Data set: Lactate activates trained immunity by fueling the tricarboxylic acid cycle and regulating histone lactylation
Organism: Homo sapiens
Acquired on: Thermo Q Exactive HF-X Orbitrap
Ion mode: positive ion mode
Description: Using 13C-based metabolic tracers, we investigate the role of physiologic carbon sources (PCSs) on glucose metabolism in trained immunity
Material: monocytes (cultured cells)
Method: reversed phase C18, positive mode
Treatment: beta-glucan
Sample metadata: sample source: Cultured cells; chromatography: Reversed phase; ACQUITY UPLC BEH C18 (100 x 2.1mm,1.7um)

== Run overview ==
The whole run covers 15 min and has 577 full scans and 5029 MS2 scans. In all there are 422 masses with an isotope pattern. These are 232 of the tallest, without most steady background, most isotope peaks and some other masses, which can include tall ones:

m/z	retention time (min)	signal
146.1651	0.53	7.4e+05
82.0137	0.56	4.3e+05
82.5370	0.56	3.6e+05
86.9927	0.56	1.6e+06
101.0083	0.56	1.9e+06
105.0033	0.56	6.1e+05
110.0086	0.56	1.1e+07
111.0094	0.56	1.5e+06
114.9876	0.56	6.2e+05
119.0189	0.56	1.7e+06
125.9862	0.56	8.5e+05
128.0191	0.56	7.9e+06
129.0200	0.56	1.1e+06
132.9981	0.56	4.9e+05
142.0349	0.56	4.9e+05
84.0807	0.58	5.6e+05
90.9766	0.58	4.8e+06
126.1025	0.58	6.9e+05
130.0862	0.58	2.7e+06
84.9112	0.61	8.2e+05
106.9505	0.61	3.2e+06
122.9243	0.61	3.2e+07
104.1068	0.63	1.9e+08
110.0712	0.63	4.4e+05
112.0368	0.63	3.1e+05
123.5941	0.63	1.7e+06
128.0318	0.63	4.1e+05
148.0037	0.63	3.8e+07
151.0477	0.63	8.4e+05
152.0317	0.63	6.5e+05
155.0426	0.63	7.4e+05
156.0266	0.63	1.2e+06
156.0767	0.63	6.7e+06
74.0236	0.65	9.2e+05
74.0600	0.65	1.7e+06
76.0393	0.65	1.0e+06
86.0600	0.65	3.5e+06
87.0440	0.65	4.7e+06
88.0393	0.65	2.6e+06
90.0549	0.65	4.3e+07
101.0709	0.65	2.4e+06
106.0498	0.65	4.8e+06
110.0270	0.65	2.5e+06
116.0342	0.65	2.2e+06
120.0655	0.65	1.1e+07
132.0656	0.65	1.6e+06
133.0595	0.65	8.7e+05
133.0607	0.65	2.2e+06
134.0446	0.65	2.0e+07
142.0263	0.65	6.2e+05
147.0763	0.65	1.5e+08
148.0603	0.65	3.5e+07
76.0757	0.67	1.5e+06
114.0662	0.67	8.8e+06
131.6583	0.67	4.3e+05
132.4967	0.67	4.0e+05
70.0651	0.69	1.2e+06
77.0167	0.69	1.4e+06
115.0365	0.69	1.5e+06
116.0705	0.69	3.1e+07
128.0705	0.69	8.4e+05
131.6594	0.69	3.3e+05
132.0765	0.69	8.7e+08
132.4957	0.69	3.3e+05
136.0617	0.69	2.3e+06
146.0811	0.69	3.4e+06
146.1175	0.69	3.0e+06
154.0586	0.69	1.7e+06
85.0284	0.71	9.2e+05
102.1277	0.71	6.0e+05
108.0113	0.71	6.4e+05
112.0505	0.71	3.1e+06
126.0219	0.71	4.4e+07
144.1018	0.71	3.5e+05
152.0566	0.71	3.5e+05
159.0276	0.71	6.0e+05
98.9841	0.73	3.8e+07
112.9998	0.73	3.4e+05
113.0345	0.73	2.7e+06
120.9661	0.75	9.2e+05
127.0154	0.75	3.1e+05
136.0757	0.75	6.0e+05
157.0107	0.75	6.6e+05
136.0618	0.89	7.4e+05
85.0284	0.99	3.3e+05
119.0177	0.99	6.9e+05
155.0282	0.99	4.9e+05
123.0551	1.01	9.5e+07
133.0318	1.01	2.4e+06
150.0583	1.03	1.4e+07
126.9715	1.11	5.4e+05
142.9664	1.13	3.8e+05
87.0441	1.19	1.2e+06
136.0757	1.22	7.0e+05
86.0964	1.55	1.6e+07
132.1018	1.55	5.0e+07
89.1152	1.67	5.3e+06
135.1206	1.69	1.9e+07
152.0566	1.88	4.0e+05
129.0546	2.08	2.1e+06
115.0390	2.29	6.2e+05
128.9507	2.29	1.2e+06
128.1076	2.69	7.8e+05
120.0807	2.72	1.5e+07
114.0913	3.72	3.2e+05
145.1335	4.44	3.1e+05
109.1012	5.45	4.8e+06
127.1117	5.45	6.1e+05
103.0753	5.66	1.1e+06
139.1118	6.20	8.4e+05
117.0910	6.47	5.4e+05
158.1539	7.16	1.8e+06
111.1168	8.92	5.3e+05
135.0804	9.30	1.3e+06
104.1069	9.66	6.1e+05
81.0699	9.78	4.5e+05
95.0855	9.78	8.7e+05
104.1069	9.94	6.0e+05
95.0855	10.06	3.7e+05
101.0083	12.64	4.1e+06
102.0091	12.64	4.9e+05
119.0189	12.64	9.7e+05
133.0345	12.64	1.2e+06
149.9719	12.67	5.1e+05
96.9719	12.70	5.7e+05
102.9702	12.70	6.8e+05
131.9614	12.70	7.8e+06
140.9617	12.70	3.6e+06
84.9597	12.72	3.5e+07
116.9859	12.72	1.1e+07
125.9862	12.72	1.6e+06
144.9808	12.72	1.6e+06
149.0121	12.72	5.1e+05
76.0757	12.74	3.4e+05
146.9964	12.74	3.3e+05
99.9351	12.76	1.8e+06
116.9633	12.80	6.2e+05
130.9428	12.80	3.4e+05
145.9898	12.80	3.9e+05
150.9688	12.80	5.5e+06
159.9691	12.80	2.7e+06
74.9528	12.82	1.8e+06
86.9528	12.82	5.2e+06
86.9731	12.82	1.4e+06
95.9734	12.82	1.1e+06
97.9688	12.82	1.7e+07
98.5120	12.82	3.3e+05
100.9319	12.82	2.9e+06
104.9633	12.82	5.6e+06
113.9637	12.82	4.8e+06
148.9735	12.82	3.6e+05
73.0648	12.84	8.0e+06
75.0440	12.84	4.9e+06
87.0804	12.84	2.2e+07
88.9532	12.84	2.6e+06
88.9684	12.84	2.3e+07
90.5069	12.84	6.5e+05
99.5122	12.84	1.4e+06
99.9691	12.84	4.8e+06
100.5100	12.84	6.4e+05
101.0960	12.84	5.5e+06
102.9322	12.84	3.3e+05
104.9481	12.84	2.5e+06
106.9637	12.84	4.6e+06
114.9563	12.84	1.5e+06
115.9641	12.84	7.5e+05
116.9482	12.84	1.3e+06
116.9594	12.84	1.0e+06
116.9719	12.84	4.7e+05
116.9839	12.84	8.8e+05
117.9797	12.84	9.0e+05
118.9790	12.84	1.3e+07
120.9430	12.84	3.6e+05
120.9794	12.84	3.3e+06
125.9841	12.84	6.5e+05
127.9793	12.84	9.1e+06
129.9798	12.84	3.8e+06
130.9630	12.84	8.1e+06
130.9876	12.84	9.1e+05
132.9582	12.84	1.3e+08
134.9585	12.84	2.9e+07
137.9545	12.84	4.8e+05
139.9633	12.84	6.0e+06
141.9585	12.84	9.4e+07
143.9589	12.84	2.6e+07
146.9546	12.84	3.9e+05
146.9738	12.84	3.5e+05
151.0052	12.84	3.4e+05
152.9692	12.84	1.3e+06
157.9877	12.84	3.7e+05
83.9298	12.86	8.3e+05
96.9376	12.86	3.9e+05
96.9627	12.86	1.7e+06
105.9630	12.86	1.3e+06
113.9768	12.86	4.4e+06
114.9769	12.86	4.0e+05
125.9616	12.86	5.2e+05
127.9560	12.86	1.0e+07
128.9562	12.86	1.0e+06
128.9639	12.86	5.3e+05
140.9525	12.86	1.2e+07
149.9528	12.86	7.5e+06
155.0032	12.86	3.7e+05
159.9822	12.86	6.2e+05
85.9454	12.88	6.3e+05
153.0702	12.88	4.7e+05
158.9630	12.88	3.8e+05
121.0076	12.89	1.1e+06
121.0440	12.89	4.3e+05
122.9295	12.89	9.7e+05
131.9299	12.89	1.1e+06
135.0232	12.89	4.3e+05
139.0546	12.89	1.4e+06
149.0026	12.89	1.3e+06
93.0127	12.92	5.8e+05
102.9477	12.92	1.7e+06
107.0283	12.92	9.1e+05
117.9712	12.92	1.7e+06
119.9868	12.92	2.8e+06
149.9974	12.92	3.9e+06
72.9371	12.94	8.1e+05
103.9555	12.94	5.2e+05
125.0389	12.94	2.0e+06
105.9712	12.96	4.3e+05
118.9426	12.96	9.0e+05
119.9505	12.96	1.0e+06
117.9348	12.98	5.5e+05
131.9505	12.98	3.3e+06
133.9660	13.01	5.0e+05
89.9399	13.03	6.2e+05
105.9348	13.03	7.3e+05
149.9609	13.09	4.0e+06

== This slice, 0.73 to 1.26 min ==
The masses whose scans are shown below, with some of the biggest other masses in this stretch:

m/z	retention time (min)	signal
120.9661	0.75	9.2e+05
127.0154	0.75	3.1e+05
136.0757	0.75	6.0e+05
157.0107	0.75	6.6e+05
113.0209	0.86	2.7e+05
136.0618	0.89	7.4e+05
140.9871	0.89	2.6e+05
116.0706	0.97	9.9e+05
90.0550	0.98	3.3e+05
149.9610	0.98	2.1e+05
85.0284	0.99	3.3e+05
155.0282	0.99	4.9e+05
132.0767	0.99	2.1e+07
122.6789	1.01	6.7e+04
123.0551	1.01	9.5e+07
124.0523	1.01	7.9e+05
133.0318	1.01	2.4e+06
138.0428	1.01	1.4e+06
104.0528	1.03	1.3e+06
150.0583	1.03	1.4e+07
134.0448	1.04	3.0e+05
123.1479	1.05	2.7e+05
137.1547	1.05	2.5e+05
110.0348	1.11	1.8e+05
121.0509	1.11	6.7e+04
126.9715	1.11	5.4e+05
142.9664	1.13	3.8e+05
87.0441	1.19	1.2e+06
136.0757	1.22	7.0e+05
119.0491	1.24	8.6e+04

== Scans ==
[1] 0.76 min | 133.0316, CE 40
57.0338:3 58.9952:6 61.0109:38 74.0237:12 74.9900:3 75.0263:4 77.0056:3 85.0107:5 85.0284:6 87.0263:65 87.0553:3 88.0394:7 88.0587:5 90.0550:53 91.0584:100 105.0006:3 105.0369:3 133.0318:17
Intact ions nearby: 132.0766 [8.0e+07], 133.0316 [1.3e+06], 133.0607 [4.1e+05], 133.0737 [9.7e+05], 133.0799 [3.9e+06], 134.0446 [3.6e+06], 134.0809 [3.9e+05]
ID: Composition C5H9O2S+; not identified further. The spectrum may be mixed.

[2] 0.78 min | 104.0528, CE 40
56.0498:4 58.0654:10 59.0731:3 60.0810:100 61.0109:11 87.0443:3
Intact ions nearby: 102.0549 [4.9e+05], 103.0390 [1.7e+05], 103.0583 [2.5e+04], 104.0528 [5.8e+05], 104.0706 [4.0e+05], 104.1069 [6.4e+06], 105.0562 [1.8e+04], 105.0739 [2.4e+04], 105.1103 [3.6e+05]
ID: Ion formula probably C4H10NS+. May be an in-source fragment. The spectrum may be mixed.
Peak formulas, by exact mass: 58.0654 = C3H8N+; 60.0810 = C3H10N+; 61.0109 = C2H5S+

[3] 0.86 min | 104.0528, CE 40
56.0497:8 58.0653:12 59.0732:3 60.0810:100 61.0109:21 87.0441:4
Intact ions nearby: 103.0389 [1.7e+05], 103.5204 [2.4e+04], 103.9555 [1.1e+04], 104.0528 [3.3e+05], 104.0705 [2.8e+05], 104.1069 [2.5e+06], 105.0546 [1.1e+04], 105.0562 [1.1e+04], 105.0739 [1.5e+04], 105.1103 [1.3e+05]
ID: Ion formula probably C4H10NS+. May be an in-source fragment. The spectrum may be mixed.
Peak formulas, by exact mass: 56.0497 = C3H6N+; 58.0653 = C3H8N+; 60.0810 = C3H10N+; 61.0109 = C2H5S+

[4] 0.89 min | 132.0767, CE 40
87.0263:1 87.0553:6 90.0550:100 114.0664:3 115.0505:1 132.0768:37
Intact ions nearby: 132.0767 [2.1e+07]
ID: Likely Creatine, CN(CC(=O)O)C(=N)N (C4H9N3O2, [M+H]+).
Peak formulas, by exact mass: 87.0553 = C3H7N2O+; 90.0550 = C3H8NO2+; 132.0768 = C4H10N3O2+ precursor
Possible structures for C4H9N3O2 [M+H]+ (probability): Creatine, CN(CC(=O)O)C(=N)N (0.86); none of these (0.14)

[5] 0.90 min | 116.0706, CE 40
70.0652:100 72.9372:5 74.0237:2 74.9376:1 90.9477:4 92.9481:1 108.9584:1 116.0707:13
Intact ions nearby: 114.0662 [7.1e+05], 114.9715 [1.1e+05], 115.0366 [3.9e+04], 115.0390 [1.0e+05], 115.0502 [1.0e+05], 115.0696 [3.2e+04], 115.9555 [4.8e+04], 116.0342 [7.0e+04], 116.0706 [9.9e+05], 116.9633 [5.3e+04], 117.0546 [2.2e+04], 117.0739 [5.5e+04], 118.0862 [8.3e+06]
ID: Likely Proline, O=C(O)C1CCCN1 (C5H9NO2, [M+H]+).
Peak formulas, by exact mass: 70.0652 = C4H8N+ pyrrolinium (proline/pyrrolidine immonium); 116.0707 = C5H10NO2+ precursor
Possible structures for C5H9NO2 [M+H]+ (probability): Proline, O=C(O)C1CCCN1 (0.79); none of these (0.21)

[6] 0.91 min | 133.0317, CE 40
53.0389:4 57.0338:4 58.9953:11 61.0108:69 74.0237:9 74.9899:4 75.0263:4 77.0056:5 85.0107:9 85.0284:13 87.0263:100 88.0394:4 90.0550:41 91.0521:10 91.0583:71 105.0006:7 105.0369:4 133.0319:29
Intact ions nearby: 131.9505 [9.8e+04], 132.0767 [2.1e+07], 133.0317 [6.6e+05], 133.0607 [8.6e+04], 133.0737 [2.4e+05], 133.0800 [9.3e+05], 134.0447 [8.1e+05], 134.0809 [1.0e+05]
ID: Tentatively 3-methylsulfanyloxolan-2-one, CSC1CCOC1=O (C5H8O2S, [M+H]+). The spectrum may be mixed.
Peak formulas, by exact mass: 57.0338 = C3H5O+; 58.9953 = C2H3S+; 61.0108 = C2H5S+; 77.0056 = C2H5OS+; 85.0107 = C4H5S+; 85.0284 = C4H5O2+; 87.0263 = C4H7S+; 105.0006 = C3H5O2S+; 133.0319 = C5H9O2S+ precursor
Possible structures for C5H8O2S [M+H]+ (probability): 3-methylsulfanyloxolan-2-one, CSC1CCOC1=O (0.53); none of these (0.47)

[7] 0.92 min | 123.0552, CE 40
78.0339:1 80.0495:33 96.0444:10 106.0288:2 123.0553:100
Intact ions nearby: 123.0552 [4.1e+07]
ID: Likely Nicotinamide, NC(=O)c1cccnc1 (C6H6N2O, [M+H]+).
Peak formulas, by exact mass: 80.0495 = C5H6N+; 96.0444 = C5H6NO+; 106.0288 = C6H4NO+; 123.0553 = C6H7N2O+ precursor
Possible structures for C6H6N2O [M+H]+ (probability): Nicotinamide, NC(=O)c1cccnc1 (0.89); none of these (0.11)

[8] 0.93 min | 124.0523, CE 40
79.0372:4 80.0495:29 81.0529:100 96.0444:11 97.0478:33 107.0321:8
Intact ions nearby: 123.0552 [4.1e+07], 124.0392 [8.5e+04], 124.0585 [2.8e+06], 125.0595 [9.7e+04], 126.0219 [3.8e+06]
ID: No confident formula. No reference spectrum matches. The spectrum may be mixed.

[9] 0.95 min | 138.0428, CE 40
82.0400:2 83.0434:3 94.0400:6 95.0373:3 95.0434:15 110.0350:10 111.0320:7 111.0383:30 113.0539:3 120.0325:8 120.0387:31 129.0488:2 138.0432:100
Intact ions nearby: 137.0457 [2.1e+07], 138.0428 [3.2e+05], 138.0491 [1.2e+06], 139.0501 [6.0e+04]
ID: No confident formula. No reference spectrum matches. The spectrum may be mixed.

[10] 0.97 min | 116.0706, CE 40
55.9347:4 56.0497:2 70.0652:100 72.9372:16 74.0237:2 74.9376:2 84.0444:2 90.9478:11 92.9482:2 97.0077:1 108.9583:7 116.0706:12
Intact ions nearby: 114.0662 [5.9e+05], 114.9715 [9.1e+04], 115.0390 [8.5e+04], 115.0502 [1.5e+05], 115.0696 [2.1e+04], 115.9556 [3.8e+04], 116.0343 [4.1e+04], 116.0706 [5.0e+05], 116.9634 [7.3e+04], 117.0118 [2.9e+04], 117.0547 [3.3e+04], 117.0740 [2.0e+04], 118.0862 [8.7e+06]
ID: Likely Proline, O=C(O)C1CCCN1 (C5H9NO2, [M+H]+).
Peak formulas, by exact mass: 70.0652 = C4H8N+ pyrrolinium (proline/pyrrolidine immonium); 116.0706 = C5H10NO2+ precursor
Possible structures for C5H9NO2 [M+H]+ (probability): Proline, O=C(O)C1CCCN1 (0.79); none of these (0.21)

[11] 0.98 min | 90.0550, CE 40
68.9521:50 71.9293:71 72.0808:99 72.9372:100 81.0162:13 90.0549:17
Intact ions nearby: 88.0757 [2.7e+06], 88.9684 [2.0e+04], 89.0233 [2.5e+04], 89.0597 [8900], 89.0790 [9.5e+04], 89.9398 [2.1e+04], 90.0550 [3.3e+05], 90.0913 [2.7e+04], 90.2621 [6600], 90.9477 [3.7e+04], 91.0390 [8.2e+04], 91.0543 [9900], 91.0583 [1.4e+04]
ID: Ion formula probably C3H8NO2+. May be an in-source fragment. Some main peaks are unassigned, so the spectrum may be mixed.

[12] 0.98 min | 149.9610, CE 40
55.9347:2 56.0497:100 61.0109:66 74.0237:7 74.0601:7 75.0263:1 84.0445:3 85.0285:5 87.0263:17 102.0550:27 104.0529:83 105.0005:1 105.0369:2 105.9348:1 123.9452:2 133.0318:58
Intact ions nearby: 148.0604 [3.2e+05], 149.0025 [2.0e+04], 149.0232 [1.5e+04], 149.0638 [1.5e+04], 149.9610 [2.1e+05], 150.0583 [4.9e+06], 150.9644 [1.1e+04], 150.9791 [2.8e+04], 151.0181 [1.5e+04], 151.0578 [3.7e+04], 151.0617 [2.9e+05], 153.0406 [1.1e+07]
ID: No confident formula. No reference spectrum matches. The spectrum may be mixed.

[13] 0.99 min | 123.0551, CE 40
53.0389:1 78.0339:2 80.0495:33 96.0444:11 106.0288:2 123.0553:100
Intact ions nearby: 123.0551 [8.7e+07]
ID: Likely Nicotinamide, NC(=O)c1cccnc1 (C6H6N2O, [M+H]+).
Peak formulas, by exact mass: 78.0339 = C5H4N+; 80.0495 = C5H6N+; 96.0444 = C5H6NO+; 106.0288 = C6H4NO+; 123.0553 = C6H7N2O+ precursor
Possible structures for C6H6N2O [M+H]+ (probability): Nicotinamide, NC(=O)c1cccnc1 (0.89); none of these (0.11)

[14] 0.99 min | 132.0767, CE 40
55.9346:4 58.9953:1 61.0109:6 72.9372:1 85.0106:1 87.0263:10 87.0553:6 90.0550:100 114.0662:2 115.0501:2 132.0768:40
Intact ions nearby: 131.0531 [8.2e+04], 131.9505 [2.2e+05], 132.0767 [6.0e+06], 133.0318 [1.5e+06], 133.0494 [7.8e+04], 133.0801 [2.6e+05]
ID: Likely Creatine, CN(CC(=O)O)C(=N)N (C4H9N3O2, [M+H]+).
Peak formulas, by exact mass: 87.0553 = C3H7N2O+; 90.0550 = C3H8NO2+; 132.0768 = C4H10N3O2+ precursor
Possible structures for C4H9N3O2 [M+H]+ (probability): Creatine, CN(CC(=O)O)C(=N)N (0.83); none of these (0.17)

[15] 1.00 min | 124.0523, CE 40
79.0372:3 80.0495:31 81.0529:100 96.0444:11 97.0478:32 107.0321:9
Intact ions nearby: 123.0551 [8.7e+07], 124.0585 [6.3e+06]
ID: No confident formula. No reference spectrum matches. The spectrum may be mixed.

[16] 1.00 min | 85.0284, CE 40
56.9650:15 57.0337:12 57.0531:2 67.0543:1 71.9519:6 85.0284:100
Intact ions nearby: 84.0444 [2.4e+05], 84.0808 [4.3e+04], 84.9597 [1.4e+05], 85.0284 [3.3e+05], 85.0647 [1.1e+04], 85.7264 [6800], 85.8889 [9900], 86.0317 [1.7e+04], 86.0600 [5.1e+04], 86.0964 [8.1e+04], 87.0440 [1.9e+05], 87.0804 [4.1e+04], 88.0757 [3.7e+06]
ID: Composition C4H5O2+; not identified further. May be an in-source fragment.

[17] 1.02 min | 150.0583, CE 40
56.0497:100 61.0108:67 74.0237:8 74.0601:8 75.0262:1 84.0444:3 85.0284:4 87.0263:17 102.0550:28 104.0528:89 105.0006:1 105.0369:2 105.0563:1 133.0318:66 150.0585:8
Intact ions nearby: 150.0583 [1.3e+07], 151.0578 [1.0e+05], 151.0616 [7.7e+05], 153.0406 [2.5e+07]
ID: Level 2: Methionine | C5H11NO2S | [M+H]+ | CSCCC(N)C(=O)O.
Peak formulas, by exact mass: 56.0497 = C3H6N+; 61.0108 = C2H5S+; 74.0237 = C2H4NO2+; 74.0601 = C3H8NO+; 84.0444 = C4H6NO+; 85.0284 = C4H5O2+; 87.0263 = C4H7S+; 102.0550 = C4H8NO2+; 104.0528 = C4H10NS+; 105.0369 = C4H9OS+; 133.0318 = C5H9O2S+; 150.0585 = C5H12NO2S+ precursor

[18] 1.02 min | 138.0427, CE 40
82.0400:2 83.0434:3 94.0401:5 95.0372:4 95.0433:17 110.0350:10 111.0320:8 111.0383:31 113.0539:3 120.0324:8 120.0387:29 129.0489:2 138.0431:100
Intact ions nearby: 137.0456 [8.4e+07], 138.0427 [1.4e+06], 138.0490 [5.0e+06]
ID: No confident formula. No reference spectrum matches. The spectrum may be mixed.

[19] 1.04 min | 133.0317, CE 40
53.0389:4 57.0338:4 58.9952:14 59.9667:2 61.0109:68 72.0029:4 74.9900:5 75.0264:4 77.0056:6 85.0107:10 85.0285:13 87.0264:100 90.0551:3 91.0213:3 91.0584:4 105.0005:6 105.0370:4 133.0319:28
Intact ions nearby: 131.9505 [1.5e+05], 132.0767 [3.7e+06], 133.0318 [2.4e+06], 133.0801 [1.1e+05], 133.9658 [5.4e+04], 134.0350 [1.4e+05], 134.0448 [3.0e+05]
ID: Comes out with scan 17, and the two masses fit one molecule, C5H11NO2S, as [M+H]+ there and [M+H-NH3]+ here. The ion is then C5H9O2S+.
Peak formulas, by exact mass: 58.9952 = C2H3S+; 61.0109 = C2H5S+; 74.9900 = C2H3OS+; 77.0056 = C2H5OS+; 85.0107 = C4H5S+; 85.0285 = C4H5O2+; 87.0264 = C4H7S+; 105.0005 = C3H5O2S+; 133.0319 = C5H9O2S+ precursor

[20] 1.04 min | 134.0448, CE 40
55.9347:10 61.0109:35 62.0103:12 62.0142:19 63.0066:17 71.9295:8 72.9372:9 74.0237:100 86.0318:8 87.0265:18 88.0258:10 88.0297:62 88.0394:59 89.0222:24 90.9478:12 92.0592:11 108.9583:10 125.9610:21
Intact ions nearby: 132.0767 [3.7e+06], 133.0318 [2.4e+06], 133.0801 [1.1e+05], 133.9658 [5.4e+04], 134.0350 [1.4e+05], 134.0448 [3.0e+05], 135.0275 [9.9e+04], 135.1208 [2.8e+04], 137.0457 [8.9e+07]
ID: Ion formula probably C4H8NO4+. This spectrum alone may not be enough to confirm it.

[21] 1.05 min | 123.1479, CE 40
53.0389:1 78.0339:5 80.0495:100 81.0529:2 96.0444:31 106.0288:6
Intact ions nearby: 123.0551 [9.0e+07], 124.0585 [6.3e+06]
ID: No confident formula. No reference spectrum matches. The spectrum may be mixed.

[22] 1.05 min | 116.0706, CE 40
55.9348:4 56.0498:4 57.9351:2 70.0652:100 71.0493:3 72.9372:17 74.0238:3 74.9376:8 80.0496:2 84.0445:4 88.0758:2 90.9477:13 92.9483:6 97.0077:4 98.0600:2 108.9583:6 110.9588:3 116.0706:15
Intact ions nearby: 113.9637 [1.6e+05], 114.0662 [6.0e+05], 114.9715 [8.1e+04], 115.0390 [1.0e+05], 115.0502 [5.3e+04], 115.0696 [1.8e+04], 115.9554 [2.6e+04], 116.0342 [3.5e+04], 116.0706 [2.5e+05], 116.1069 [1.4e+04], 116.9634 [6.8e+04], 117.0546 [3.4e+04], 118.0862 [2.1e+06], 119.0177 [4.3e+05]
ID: Likely Proline, O=C(O)C1CCCN1 (C5H9NO2, [M+H]+).
Peak formulas, by exact mass: 70.0652 = C4H8N+ pyrrolinium (proline/pyrrolidine immonium); 116.0706 = C5H10NO2+ precursor
Possible structures for C5H9NO2 [M+H]+ (probability): Proline, O=C(O)C1CCCN1 (0.80); none of these (0.20)

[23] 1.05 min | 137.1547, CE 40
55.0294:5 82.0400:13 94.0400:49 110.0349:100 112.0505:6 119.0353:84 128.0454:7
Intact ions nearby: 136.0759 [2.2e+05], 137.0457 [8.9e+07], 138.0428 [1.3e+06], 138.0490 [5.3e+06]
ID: No confident formula. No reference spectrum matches. The spectrum may be mixed.

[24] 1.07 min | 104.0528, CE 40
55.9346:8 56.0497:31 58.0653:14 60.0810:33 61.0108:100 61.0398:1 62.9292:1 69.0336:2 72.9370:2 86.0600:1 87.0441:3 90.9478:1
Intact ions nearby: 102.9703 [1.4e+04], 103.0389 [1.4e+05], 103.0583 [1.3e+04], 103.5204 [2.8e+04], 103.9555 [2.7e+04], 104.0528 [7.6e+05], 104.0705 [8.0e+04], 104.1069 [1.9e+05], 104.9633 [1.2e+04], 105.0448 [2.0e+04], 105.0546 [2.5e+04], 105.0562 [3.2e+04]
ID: Appears at about the same time as scan 17, whose fragments include this mass, so it may be a piece broken off in the ion source. From this scan alone: Composition C4H10NS+; not identified further. May be an in-source fragment.
Peak formulas, by exact mass: 56.0497 = C3H6N+; 58.0653 = C3H8N+; 60.0810 = C3H10N+; 61.0108 = C2H5S+

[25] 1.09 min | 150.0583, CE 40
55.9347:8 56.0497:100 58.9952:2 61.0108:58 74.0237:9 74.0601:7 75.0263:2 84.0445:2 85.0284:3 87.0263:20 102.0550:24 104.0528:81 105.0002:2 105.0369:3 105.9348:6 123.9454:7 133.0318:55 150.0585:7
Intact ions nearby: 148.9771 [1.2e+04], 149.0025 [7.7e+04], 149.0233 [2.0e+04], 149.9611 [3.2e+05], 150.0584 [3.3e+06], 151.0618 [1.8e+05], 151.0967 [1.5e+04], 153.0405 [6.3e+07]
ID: [M+H]+, C5H11NO2S, C(N)(CCSC)C(=O)O, Methionine [level 2].
Peak formulas, by exact mass: 56.0497 = C3H6N+; 61.0108 = C2H5S+; 74.0237 = C2H4NO2+; 74.0601 = C3H8NO+; 84.0445 = C4H6NO+; 85.0284 = C4H5O2+; 87.0263 = C4H7S+; 102.0550 = C4H8NO2+; 104.0528 = C4H10NS+; 105.0369 = C4H9OS+; 133.0318 = C5H9O2S+; 150.0585 = C5H12NO2S+ precursor

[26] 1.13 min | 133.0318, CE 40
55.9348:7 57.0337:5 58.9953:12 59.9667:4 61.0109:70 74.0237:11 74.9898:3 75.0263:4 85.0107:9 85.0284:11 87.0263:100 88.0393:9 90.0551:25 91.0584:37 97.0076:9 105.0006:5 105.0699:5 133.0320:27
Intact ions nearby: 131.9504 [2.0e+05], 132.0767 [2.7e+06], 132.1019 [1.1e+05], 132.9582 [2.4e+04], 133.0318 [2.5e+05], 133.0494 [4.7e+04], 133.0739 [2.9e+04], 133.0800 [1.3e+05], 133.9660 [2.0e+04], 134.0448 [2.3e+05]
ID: Appears at about the same time as scan 17, and together they fit one molecule, C5H11NO2S, as [M+H]+ there and [M+H-NH3]+ here. That would make the ion C5H9O2S+.
Peak formulas, by exact mass: 57.0337 = C3H5O+; 58.9953 = C2H3S+; 61.0109 = C2H5S+; 85.0107 = C4H5S+; 85.0284 = C4H5O2+; 87.0263 = C4H7S+; 105.0006 = C3H5O2S+; 133.0320 = C5H9O2S+ precursor
Possible structures for C5H8O2S [M+H]+ (probability): 3-methylsulfanyloxolan-2-one, CSC1CCOC1=O (0.42); none of these (0.58)

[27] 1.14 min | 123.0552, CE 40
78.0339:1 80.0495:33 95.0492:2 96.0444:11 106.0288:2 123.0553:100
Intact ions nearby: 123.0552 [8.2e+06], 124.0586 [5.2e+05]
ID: Likely Nicotinamide, NC(=O)c1cccnc1 (C6H6N2O, [M+H]+).
Peak formulas, by exact mass: 80.0495 = C5H6N+; 96.0444 = C5H6NO+; 106.0288 = C6H4NO+; 123.0553 = C6H7N2O+ precursor
Possible structures for C6H6N2O [M+H]+ (probability): Nicotinamide, NC(=O)c1cccnc1 (0.89); none of these (0.11)

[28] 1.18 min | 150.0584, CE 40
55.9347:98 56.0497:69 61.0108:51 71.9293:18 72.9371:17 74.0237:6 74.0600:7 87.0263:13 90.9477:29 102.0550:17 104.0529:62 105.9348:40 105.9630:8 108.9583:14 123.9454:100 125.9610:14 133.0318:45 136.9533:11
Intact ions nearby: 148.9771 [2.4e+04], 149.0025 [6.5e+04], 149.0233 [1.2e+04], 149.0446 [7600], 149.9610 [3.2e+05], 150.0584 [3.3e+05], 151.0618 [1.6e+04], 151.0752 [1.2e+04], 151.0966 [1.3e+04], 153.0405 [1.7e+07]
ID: Composition C5H12NO2S+; not identified further. Some main peaks are unassigned, so the spectrum may be mixed. The spectrum may be mixed.

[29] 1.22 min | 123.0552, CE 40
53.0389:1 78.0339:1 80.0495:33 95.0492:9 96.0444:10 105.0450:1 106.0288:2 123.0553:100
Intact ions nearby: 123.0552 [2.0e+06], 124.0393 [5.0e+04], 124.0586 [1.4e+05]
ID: Neutral formula C6H6N2O ([M+H]+); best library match Nicotinamide, SMILES NC(=O)c1cccnc1. Ambiguous: Isonicotinamide (NC(=O)c1ccncc1) fits too.
Peak formulas, by exact mass: 53.0389 = C4H5+; 78.0339 = C5H4N+; 80.0495 = C5H6N+; 96.0444 = C5H6NO+; 105.0450 = C6H5N2+; 106.0288 = C6H4NO+; 123.0553 = C6H7N2O+ precursor

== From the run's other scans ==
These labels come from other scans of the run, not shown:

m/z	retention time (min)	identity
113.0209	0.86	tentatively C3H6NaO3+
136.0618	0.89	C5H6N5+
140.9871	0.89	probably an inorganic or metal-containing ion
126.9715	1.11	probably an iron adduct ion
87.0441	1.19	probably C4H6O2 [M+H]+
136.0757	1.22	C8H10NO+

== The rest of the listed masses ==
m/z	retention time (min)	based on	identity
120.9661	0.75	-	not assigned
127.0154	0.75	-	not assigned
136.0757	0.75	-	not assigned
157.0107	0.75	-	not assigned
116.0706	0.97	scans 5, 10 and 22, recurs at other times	likely Proline, C5H9NO2 [M+H]+ (perhaps background, or a peak's tail)
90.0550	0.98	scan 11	tentatively C3H8NO2+ (the spectrum may be mixed)
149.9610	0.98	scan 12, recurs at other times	not assigned (perhaps background, or a peak's tail)
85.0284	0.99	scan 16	probably C4H5O2+
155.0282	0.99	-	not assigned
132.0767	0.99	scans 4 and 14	likely Creatine, C4H9N3O2 [M+H]+
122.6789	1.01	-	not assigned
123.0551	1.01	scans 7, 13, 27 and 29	likely Nicotinamide, C6H6N2O [M+H]+
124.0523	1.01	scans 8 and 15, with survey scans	probably an isotope peak of 123.0551
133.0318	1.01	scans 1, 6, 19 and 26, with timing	tentatively 3-methylsulfanyloxolan-2-one, C5H8O2S [M+H]+ (the spectrum may be mixed), though it may just be [M+H-NH3]+ of the molecule that gives 150.0583 (putatively Methionine)
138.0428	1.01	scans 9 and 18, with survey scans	probably an isotope peak of 137.0457
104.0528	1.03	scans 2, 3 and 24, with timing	C4H10NS+, probably an in-source fragment of the molecule that gives 150.0583 (putatively Methionine)
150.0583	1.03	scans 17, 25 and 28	putatively Methionine, C5H11NO2S [M+H]+
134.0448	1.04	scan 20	tentatively C4H8NO4+
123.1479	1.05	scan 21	not assigned
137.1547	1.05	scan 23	not assigned
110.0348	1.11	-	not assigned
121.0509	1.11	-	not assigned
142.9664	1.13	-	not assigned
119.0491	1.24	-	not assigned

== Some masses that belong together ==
- At 1.03 min, 2 masses probably come from one molecule, putatively Methionine (C5H11NO2S): 150.0583 [M+H]+ and 104.0528 fragment.